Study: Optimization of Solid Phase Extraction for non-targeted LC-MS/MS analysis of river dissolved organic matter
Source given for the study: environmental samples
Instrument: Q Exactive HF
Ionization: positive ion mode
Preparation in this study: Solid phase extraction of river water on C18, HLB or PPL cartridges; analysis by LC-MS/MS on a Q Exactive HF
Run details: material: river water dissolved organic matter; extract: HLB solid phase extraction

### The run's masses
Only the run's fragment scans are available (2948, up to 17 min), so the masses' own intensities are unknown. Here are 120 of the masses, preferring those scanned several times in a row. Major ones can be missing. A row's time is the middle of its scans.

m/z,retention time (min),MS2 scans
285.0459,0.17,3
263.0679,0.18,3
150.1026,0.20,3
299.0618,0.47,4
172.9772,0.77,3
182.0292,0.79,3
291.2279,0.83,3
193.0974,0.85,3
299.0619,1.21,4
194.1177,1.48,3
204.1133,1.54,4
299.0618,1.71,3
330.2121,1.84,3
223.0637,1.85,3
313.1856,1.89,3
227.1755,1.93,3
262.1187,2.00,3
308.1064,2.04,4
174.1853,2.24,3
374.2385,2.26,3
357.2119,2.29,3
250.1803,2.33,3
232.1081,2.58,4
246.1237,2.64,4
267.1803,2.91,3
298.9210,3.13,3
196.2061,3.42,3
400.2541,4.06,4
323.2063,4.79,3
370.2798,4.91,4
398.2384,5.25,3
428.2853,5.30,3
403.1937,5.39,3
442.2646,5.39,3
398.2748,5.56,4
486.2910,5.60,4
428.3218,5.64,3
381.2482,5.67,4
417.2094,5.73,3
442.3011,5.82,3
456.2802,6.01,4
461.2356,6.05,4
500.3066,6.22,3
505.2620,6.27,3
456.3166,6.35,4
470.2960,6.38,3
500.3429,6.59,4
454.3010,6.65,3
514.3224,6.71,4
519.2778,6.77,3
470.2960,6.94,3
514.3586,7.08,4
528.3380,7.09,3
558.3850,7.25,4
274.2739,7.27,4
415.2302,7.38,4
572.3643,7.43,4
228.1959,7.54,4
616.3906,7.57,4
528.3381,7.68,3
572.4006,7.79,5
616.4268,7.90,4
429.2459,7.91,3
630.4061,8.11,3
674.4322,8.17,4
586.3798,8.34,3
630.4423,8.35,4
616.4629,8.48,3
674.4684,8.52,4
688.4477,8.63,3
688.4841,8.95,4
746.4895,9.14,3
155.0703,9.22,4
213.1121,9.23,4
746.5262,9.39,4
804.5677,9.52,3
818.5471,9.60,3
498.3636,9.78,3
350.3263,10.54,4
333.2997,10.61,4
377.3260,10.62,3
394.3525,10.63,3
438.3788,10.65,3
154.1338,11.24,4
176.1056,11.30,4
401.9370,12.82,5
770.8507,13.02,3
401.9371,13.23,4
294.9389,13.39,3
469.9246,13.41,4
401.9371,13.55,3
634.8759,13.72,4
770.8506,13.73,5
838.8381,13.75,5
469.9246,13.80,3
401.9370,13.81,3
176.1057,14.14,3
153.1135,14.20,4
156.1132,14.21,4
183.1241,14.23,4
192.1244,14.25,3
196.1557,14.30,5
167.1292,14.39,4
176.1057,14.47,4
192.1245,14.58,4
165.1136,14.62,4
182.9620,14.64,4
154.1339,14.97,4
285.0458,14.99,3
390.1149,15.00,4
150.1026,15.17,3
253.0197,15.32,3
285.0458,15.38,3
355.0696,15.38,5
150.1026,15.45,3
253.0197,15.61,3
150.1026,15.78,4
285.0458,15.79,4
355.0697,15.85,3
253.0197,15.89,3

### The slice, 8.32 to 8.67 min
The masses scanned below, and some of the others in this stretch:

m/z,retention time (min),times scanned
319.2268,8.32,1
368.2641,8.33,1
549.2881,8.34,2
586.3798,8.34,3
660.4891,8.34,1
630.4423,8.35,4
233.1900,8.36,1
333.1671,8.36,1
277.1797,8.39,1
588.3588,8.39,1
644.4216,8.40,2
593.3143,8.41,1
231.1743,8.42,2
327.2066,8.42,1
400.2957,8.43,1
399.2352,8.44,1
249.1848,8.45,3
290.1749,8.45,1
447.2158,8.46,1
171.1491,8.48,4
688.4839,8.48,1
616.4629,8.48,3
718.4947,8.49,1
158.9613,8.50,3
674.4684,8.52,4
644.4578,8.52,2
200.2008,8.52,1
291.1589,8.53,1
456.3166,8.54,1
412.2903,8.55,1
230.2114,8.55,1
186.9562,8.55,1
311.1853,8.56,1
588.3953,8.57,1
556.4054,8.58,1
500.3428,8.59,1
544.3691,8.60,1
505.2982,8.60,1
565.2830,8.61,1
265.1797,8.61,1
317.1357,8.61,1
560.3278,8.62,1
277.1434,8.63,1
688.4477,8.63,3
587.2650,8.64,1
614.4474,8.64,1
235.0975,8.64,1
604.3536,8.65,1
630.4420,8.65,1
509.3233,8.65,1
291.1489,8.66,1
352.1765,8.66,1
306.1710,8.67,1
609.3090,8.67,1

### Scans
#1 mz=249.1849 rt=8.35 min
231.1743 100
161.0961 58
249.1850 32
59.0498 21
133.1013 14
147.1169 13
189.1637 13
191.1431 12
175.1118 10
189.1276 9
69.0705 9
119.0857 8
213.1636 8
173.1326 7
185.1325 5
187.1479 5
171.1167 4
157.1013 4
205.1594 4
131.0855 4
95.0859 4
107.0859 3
Ion C16H25O2+, likely [M+H]+ of C16H24O2; structure open. Estimated probability 0.82.
Fragment ions: 249.1850 precursor; 231.1743 C16H23O+ loss of H2O; 213.1636 C16H21+ loss of 2 H2O; 191.1431 C13H19O+ loss of C3H6O; 189.1637 C14H21+ loss of C2H4O2; 189.1276 C13H17O+ loss of C3H8O; 187.1479 C14H19+ loss of C2H6O2; 185.1325 C14H17+; 175.1118 C12H15O+ loss of C4H10O; 173.1326 C13H17+ loss of C3H8O2; 171.1167 C13H15+; 161.0961 C11H13O+ loss of C5H12O; 147.1169 C11H15+; 133.1013 C10H13+; 119.0857 C9H11+; 69.0705 C5H9+; 59.0498 C3H7O+

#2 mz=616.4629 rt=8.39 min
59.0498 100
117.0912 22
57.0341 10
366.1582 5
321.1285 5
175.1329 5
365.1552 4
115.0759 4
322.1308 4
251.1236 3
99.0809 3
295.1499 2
Likely PPG (10), CC(O)COC(C)COC(C)COC(C)COC(C)COC(C)COC(C)COC(C)COC(C)COC(C)CO (C30H62O11, [M+NH4]+). Estimated probability 0.80.
Fragment ions: 175.1329 C9H19O3+; 117.0912 C6H13O2+; 115.0759 C6H11O2+; 59.0498 C3H7O+; 57.0341 C3H5O+
Chance of each structure for C30H62O11 [M+NH4]+: 80% PPG (10), CC(O)COC(C)COC(C)COC(C)COC(C)COC(C)COC(C)COC(C)COC(C)COC(C)CO; 6% CC(O)COC(C)COC(C)COC(C)COC(C)COCC(C)OCC(C)OCC(C)OCC(C)OCC(C)O; 14% other

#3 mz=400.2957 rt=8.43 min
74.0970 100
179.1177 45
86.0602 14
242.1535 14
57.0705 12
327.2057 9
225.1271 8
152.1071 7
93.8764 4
Candidate ion formulas, none certain: C24H38N3O2+, score 0.85. If right, neutral C24H37N3O2, [M+H]+. Under C24H38N3O2+: fragments: 242.1535 C16H20NO+, 225.1271 C16H17O+, 179.1177 C10H15N2O+, 152.1071 C9H14NO+, 86.0602 C4H8NO+, 74.0970 C4H12N+, 57.0705 C4H9+.

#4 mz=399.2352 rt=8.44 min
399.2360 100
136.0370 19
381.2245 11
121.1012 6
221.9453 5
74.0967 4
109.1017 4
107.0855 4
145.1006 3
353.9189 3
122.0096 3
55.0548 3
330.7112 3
Neutral losses: H2O to 381.2245. Fragments with one fitting formula: 121.1012 C9H13+, 109.1017 C8H13+, 107.0855 C8H11+, 74.0967 C4H12N+, 55.0548 C4H7+.

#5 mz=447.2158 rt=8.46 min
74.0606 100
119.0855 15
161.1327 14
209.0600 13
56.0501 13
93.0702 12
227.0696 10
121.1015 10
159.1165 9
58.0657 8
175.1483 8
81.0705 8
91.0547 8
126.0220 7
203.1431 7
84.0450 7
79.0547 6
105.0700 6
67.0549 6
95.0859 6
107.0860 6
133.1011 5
Candidate ion formulas, none certain: C20H35N2O7S+, score 0.50. Fragments with one fitting formula: 161.1327 C12H17+, 133.1011 C10H13+, 121.1015 C9H13+, 119.0855 C9H11+, 107.0860 C8H11+, 105.0700 C8H9+, 95.0859 C7H11+, 93.0702 C7H9+, 91.0547 C7H7+, 84.0450 C4H6NO+, 81.0705 C6H9+, 79.0547 C6H7+, 74.0606 C3H8NO+, 58.0657 C3H8N+.

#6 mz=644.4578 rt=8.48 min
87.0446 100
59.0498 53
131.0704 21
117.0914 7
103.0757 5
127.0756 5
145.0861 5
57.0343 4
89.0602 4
Ion formula probably C31H66NO12+. Estimated probability 0.66.
Fragment ions: 145.0861 C7H13O3+; 131.0704 C6H11O3+; 127.0756 C7H11O2+; 117.0914 C6H13O2+; 103.0757 C5H11O2+; 87.0446 C4H7O2+; 59.0498 C3H7O+; 57.0343 C3H5O+

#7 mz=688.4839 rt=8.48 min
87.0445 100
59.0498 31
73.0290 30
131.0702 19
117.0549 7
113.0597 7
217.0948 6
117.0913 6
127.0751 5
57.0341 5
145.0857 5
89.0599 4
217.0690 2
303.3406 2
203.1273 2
Ion C33H70NO13+, likely [M+NH4]+ of C33H66O13; structure open. Estimated probability 0.86.
Fragment ions: 145.0857 C7H13O3+; 131.0702 C6H11O3+; 127.0751 C7H11O2+; 117.0913 C6H13O2+; 117.0549 C5H9O3+; 113.0597 C6H9O2+; 89.0599 C4H9O2+; 87.0445 C4H7O2+; 73.0290 C3H5O2+; 59.0498 C3H7O+; 57.0341 C3H5O+
Chance of each structure for C33H66O13 [M+NH4]+: 16% CC(O)COC(C)COC(C)COC(C)COC(C)COC(C)COC(C)COC(C)COC(C)COC(C)COCCC(=O)O; 13% CCCCCCCCOCCOCCOCCOCCOCCOCCOCCOCCOCCOCCOCCC(=O)OCC; 7% CCCCCCOCCOCCOCCOCCOCCOCCOCCOCCOCCOCCOCCC(=O)OC(C)(C)C; 5% CCCCCCCCCCOCCOCCOCCOCCOCCOCCOCCOCCOCCOCCOCCC(=O)O; 59% other

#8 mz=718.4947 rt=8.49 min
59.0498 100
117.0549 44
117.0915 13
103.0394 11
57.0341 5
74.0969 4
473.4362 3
Ion formula probably C34H72NO14+. Estimated probability 0.57.
Fragment ions: 117.0915 C6H13O2+; 117.0549 C5H9O3+; 103.0394 C4H7O3+; 59.0498 C3H7O+; 57.0341 C3H5O+

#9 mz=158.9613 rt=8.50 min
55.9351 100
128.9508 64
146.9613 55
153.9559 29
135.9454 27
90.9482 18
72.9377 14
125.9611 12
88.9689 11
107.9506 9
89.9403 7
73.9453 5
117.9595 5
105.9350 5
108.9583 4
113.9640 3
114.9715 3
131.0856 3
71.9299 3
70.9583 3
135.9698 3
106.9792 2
Reads as salt cluster ion. Estimated probability 0.80.

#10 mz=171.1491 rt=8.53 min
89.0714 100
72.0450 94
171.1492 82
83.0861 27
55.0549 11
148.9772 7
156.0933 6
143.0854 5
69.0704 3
Ion C9H19N2O+, likely [M+H]+ of C9H18N2O; structure open. Estimated probability 0.90.
Fragment ions: 171.1492 precursor; 89.0714 C3H9N2O+ loss of C6H10; 83.0861 C6H11+ loss of C3H8N2O; 72.0450 C3H6NO+ loss of C6H13N; 55.0549 C4H7+
Chance of each structure for C9H18N2O [M+H]+: 24% 3-Cyclohexyl-1,1-dimethylurea, CN(C)C(=O)NC1CCCCC1; 76% other

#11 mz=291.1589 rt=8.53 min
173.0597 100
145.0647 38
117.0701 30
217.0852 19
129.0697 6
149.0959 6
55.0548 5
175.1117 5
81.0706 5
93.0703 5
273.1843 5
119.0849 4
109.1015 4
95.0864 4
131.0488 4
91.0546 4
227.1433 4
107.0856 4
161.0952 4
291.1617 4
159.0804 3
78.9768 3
Ion C17H23O4+, likely [M+H]+ of C17H22O4; structure open. Estimated probability 0.88.
Fragment ions: 291.1617 precursor; 175.1117 C12H15O+; 173.0597 C11H9O2+; 149.0959 C10H13O+; 145.0647 C10H9O+; 131.0488 C9H7O+; 129.0697 C10H9+; 119.0849 C9H11+; 117.0701 C9H9+; 109.1015 C8H13+; 95.0864 C7H11+; 93.0703 C7H9+; 91.0546 C7H7+; 81.0706 C6H9+; 55.0548 C4H7+

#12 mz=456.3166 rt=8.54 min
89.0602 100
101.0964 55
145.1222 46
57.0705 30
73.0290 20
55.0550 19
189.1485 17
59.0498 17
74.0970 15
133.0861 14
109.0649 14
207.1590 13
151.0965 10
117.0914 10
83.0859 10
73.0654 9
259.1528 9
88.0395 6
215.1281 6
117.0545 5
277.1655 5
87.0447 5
Ion C21H46NO9+, likely [M+NH4]+ of C21H42O9; structure open. Estimated probability 0.78.
Fragment ions: 215.1281 C11H19O4+; 207.1590 C10H23O4+; 189.1485 C10H21O3+; 151.0965 C6H15O4+; 145.1222 C8H17O2+; 133.0861 C6H13O3+; 117.0914 C6H13O2+; 117.0545 C5H9O3+; 109.0649 C7H9O+; 101.0964 C6H13O+; 89.0602 C4H9O2+; 87.0447 C4H7O2+; 83.0859 C6H11+; 73.0654 C4H9O+; 73.0290 C3H5O2+; 59.0498 C3H7O+; 57.0705 C4H9+; 55.0550 C4H7+

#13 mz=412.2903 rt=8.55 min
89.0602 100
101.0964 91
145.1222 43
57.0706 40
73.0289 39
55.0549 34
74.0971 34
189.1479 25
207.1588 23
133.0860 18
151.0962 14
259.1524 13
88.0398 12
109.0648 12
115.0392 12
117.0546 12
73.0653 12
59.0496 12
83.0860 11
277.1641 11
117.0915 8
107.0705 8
Ion formula probably C19H42NO8+. Estimated probability 0.66.
Fragment ions: 207.1588 C10H23O4+; 189.1479 C10H21O3+; 151.0962 C6H15O4+; 145.1222 C8H17O2+; 133.0860 C6H13O3+; 117.0915 C6H13O2+; 117.0546 C5H9O3+; 115.0392 C5H7O3+; 109.0648 C7H9O+; 107.0705 C4H11O3+; 101.0964 C6H13O+; 89.0602 C4H9O2+; 83.0860 C6H11+; 73.0653 C4H9O+; 73.0289 C3H5O2+; 59.0496 C3H7O+; 57.0706 C4H9+; 55.0549 C4H7+

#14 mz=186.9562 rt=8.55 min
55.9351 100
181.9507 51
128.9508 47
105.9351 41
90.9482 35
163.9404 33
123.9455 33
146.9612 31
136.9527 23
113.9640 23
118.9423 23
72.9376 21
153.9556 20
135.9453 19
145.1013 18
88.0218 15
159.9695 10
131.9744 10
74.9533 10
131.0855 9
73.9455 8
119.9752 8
Reads as inorganic or metal-containing ion. Estimated probability 0.80.

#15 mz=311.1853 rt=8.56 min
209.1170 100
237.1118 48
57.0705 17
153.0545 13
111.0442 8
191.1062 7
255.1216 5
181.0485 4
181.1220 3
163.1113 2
Ion C17H27O5+, likely [M+H]+ of C17H26O5; structure open. Estimated probability 0.89.
Fragment ions: 237.1118 C13H17O4+ loss of C4H10O; 209.1170 C12H17O3+; 191.1062 C12H15O2+; 153.0545 C8H9O3+; 111.0442 C6H7O2+; 57.0705 C4H9+

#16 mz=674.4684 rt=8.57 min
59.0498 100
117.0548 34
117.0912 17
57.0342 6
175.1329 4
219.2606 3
Ion formula probably C32H68NO13+. Estimated probability 0.67.
Fragment ions: 117.0912 C6H13O2+; 117.0548 C5H9O3+; 59.0498 C3H7O+; 57.0342 C3H5O+
Chance of each structure for C32H64O13 [M+NH4]+: 13% CC(O)COC(C)COC(C)COC(C)COC(C)COC(C)COC(C)COC(C)COC(C)COC(C)COCC(=O)O (in silico); 87% other

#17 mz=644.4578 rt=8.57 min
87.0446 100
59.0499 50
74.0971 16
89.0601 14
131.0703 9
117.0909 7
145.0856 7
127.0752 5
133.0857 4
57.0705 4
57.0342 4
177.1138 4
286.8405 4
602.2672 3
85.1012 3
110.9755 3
Ion formula probably C31H66NO12+. Estimated probability 0.66.
Fragment ions: 145.0856 C7H13O3+; 133.0857 C6H13O3+; 131.0703 C6H11O3+; 127.0752 C7H11O2+; 117.0909 C6H13O2+; 89.0601 C4H9O2+; 87.0446 C4H7O2+; 59.0499 C3H7O+; 57.0705 C4H9+; 57.0342 C3H5O+

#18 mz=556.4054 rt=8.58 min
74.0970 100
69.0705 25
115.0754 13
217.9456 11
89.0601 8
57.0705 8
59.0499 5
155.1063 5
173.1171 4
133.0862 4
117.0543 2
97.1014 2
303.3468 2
Candidate ion formulas, none certain: C27H58NO10+, score 0.72. Under C27H58NO10+: assigned product ions: 173.1171 C9H17O3+, 155.1063 C9H15O2+, 133.0862 C6H13O3+, 115.0754 C6H11O2+, 89.0601 C4H9O2+, 69.0705 C5H9+, 59.0499 C3H7O+, 57.0705 C4H9+.

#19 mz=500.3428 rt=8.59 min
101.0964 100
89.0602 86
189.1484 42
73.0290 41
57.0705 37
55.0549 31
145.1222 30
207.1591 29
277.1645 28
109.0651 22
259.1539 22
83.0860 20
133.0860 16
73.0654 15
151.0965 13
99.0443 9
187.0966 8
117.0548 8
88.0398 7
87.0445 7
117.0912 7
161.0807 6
Ion C23H50NO10+, likely [M+NH4]+ of C23H46O10; structure open. Estimated probability 0.81.
Fragment ions: 259.1539 C13H23O5+; 207.1591 C10H23O4+; 189.1484 C10H21O3+; 187.0966 C9H15O4+; 161.0807 C7H13O4+; 151.0965 C6H15O4+; 145.1222 C8H17O2+; 133.0860 C6H13O3+; 117.0912 C6H13O2+; 117.0548 C5H9O3+; 109.0651 C7H9O+; 101.0964 C6H13O+; 99.0443 C5H7O2+; 89.0602 C4H9O2+; 87.0445 C4H7O2+; 83.0860 C6H11+; 73.0654 C4H9O+; 73.0290 C3H5O2+; 57.0705 C4H9+; 55.0549 C4H7+

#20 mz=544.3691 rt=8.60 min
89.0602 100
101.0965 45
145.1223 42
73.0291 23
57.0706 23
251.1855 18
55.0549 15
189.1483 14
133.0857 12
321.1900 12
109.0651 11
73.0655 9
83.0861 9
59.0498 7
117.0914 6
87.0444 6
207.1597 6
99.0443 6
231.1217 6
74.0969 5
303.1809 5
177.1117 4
Ion C25H54NO11+, likely [M+NH4]+ of C25H50O11; structure open. Estimated probability 0.81.
Fragment ions: 251.1855 C12H27O5+; 207.1597 C10H23O4+; 189.1483 C10H21O3+; 177.1117 C8H17O4+; 145.1223 C8H17O2+; 133.0857 C6H13O3+; 117.0914 C6H13O2+; 109.0651 C7H9O+; 101.0965 C6H13O+; 99.0443 C5H7O2+; 89.0602 C4H9O2+; 87.0444 C4H7O2+; 83.0861 C6H11+; 73.0655 C4H9O+; 73.0291 C3H5O2+; 59.0498 C3H7O+; 57.0706 C4H9+; 55.0549 C4H7+

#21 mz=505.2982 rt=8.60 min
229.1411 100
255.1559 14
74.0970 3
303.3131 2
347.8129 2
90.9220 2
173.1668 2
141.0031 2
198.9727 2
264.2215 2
Comes out with scan 19, and together they fit one molecule, C23H46O10, as [M+NH4]+ there and [M+Na]+ here. So this ion is probably C23H46NaO10+.
Fragment ions: 229.1411 C10H22NaO4+

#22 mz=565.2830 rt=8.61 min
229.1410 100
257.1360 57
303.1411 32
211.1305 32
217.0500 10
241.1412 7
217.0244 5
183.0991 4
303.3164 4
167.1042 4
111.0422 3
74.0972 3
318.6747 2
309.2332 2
Ion C24H46NaO13+, likely [M+Na]+ of C24H46O13; structure open. This ion alone may not settle the call. Estimated probability 0.78.
Fragment ions: 303.1411 C12H24NaO7+; 257.1360 C11H22NaO5+; 241.1412 C11H22NaO4+; 229.1410 C10H22NaO4+; 217.0500 C12H9O4+; 211.1305 C10H20NaO3+; 183.0991 C8H16NaO3+

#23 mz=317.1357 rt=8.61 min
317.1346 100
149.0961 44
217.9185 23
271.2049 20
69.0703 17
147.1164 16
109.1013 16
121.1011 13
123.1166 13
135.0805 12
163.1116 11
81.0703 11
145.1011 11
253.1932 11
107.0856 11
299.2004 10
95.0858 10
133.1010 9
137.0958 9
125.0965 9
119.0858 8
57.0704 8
Fragments with one fitting formula: 163.1116 C11H15O+, 149.0961 C10H13O+, 145.1011 C11H13+, 137.0958 C9H13O+, 135.0805 C9H11O+, 133.1010 C10H13+, 125.0965 C8H13O+, 123.1166 C9H15+, 121.1011 C9H13+, 119.0858 C9H11+, 109.1013 C8H13+, 107.0856 C8H11+, 95.0858 C7H11+, 81.0703 C6H9+, 69.0703 C5H9+, 57.0704 C4H9+.

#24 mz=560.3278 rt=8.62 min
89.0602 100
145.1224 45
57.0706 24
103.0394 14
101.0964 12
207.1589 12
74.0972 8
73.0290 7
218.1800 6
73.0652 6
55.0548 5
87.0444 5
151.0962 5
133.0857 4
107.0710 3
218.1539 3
Comes out with scan 22, and together they fit one molecule, C24H46O13, as [M+Na]+ there and [M+NH4]+ here. That would make the ion C24H50NO13+.
Fragment ions: 207.1589 C10H23O4+; 151.0962 C6H15O4+; 145.1224 C8H17O2+; 103.0394 C4H7O3+; 101.0964 C6H13O+; 89.0602 C4H9O2+; 87.0444 C4H7O2+; 73.0652 C4H9O+; 73.0290 C3H5O2+; 57.0706 C4H9+; 55.0548 C4H7+

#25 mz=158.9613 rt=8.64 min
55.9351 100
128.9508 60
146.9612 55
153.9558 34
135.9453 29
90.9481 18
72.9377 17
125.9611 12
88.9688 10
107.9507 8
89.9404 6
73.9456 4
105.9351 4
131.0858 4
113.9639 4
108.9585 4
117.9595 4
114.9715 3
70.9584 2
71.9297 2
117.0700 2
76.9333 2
Reads as inorganic or metal-containing ion. Estimated probability 0.80.

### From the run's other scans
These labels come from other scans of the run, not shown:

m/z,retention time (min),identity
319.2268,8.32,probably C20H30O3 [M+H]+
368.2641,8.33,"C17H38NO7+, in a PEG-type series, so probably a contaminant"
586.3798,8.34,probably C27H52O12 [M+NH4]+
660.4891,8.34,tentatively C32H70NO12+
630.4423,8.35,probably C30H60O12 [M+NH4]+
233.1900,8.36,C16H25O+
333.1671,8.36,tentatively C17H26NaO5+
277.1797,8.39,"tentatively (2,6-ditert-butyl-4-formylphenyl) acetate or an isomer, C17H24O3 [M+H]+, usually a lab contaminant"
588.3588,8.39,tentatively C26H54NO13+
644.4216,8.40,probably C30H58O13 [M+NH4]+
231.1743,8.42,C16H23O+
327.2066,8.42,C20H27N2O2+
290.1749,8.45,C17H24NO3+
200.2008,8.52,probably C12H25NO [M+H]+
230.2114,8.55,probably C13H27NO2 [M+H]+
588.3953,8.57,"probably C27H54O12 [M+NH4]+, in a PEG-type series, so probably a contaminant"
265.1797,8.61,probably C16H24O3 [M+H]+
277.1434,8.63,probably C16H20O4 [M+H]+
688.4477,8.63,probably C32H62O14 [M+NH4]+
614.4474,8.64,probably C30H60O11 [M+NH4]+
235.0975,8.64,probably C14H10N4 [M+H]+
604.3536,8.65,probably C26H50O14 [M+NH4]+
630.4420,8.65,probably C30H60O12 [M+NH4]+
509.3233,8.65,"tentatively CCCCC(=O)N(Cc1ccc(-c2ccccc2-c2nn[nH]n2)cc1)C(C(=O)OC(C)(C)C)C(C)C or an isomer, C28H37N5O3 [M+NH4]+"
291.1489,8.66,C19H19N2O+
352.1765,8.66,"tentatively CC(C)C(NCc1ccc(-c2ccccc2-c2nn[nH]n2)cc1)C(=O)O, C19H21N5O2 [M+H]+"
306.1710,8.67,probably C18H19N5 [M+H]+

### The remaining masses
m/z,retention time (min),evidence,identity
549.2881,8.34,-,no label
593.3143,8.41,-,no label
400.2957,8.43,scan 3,no label
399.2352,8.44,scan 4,no label
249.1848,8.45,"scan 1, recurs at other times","probably C16H24O2 [M+H]+ (perhaps background, or a peak's tail)"
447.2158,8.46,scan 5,no label
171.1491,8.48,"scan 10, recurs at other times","probably C9H18N2O [M+H]+ (perhaps background, or a peak's tail)"
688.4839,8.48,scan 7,probably C33H66O13 [M+NH4]+
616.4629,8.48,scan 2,"likely PPG (10), C30H62O11 [M+NH4]+, usually a lab contaminant"
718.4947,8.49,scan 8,tentatively C34H72NO14+
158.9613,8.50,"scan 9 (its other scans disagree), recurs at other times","probably a salt cluster ion (perhaps background, or a peak's tail)"
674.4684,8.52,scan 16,tentatively C32H68NO13+
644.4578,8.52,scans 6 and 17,tentatively C31H66NO12+
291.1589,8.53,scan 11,probably C17H22O4 [M+H]+
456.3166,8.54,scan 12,"probably C21H42O9 [M+NH4]+, in a PEG-type series, so probably a contaminant"
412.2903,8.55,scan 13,"tentatively C19H42NO8+, in a PEG-type series, so probably a contaminant"
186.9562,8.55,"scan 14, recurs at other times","probably an inorganic or metal-containing ion (perhaps background, or a peak's tail)"
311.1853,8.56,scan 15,probably C17H26O5 [M+H]+
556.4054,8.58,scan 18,no label
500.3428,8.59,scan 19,"probably C23H46O10 [M+NH4]+, in a PEG-type series, so probably a contaminant"
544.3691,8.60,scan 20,"probably C25H50O11 [M+NH4]+, in a PEG-type series, so probably a contaminant"
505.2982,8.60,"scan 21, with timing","probably [M+Na]+ of the molecule that gives 500.3428 (C23H46O10), in a PEG-type series, so probably a contaminant"
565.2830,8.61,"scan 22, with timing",probably [M+Na]+ of the molecule that gives 560.3278 (C24H46O13)
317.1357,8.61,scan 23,no label
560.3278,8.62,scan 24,probably C24H46O13 [M+NH4]+
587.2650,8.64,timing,probably [M+2Na-H]+ of the molecule that gives 560.3278 (C24H46O13)
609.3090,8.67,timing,probably [M+Na]+ of the molecule that gives 604.3536 (C26H50O14)

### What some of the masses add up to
- At 8.59 min, 2 masses probably come from one molecule, C23H46O10, in a PEG-type series, so probably a contaminant: 500.3428 [M+NH4]+ and 505.2982 [M+Na]+.
- At 8.62 min, 3 masses probably come from one molecule, C24H46O13: 560.3278 [M+NH4]+, 565.2830 [M+Na]+ and 587.2650 [M+2Na-H]+.
- At 8.65 min, 2 masses probably come from one molecule, C26H50O14: 604.3536 [M+NH4]+ and 609.3090 [M+Na]+.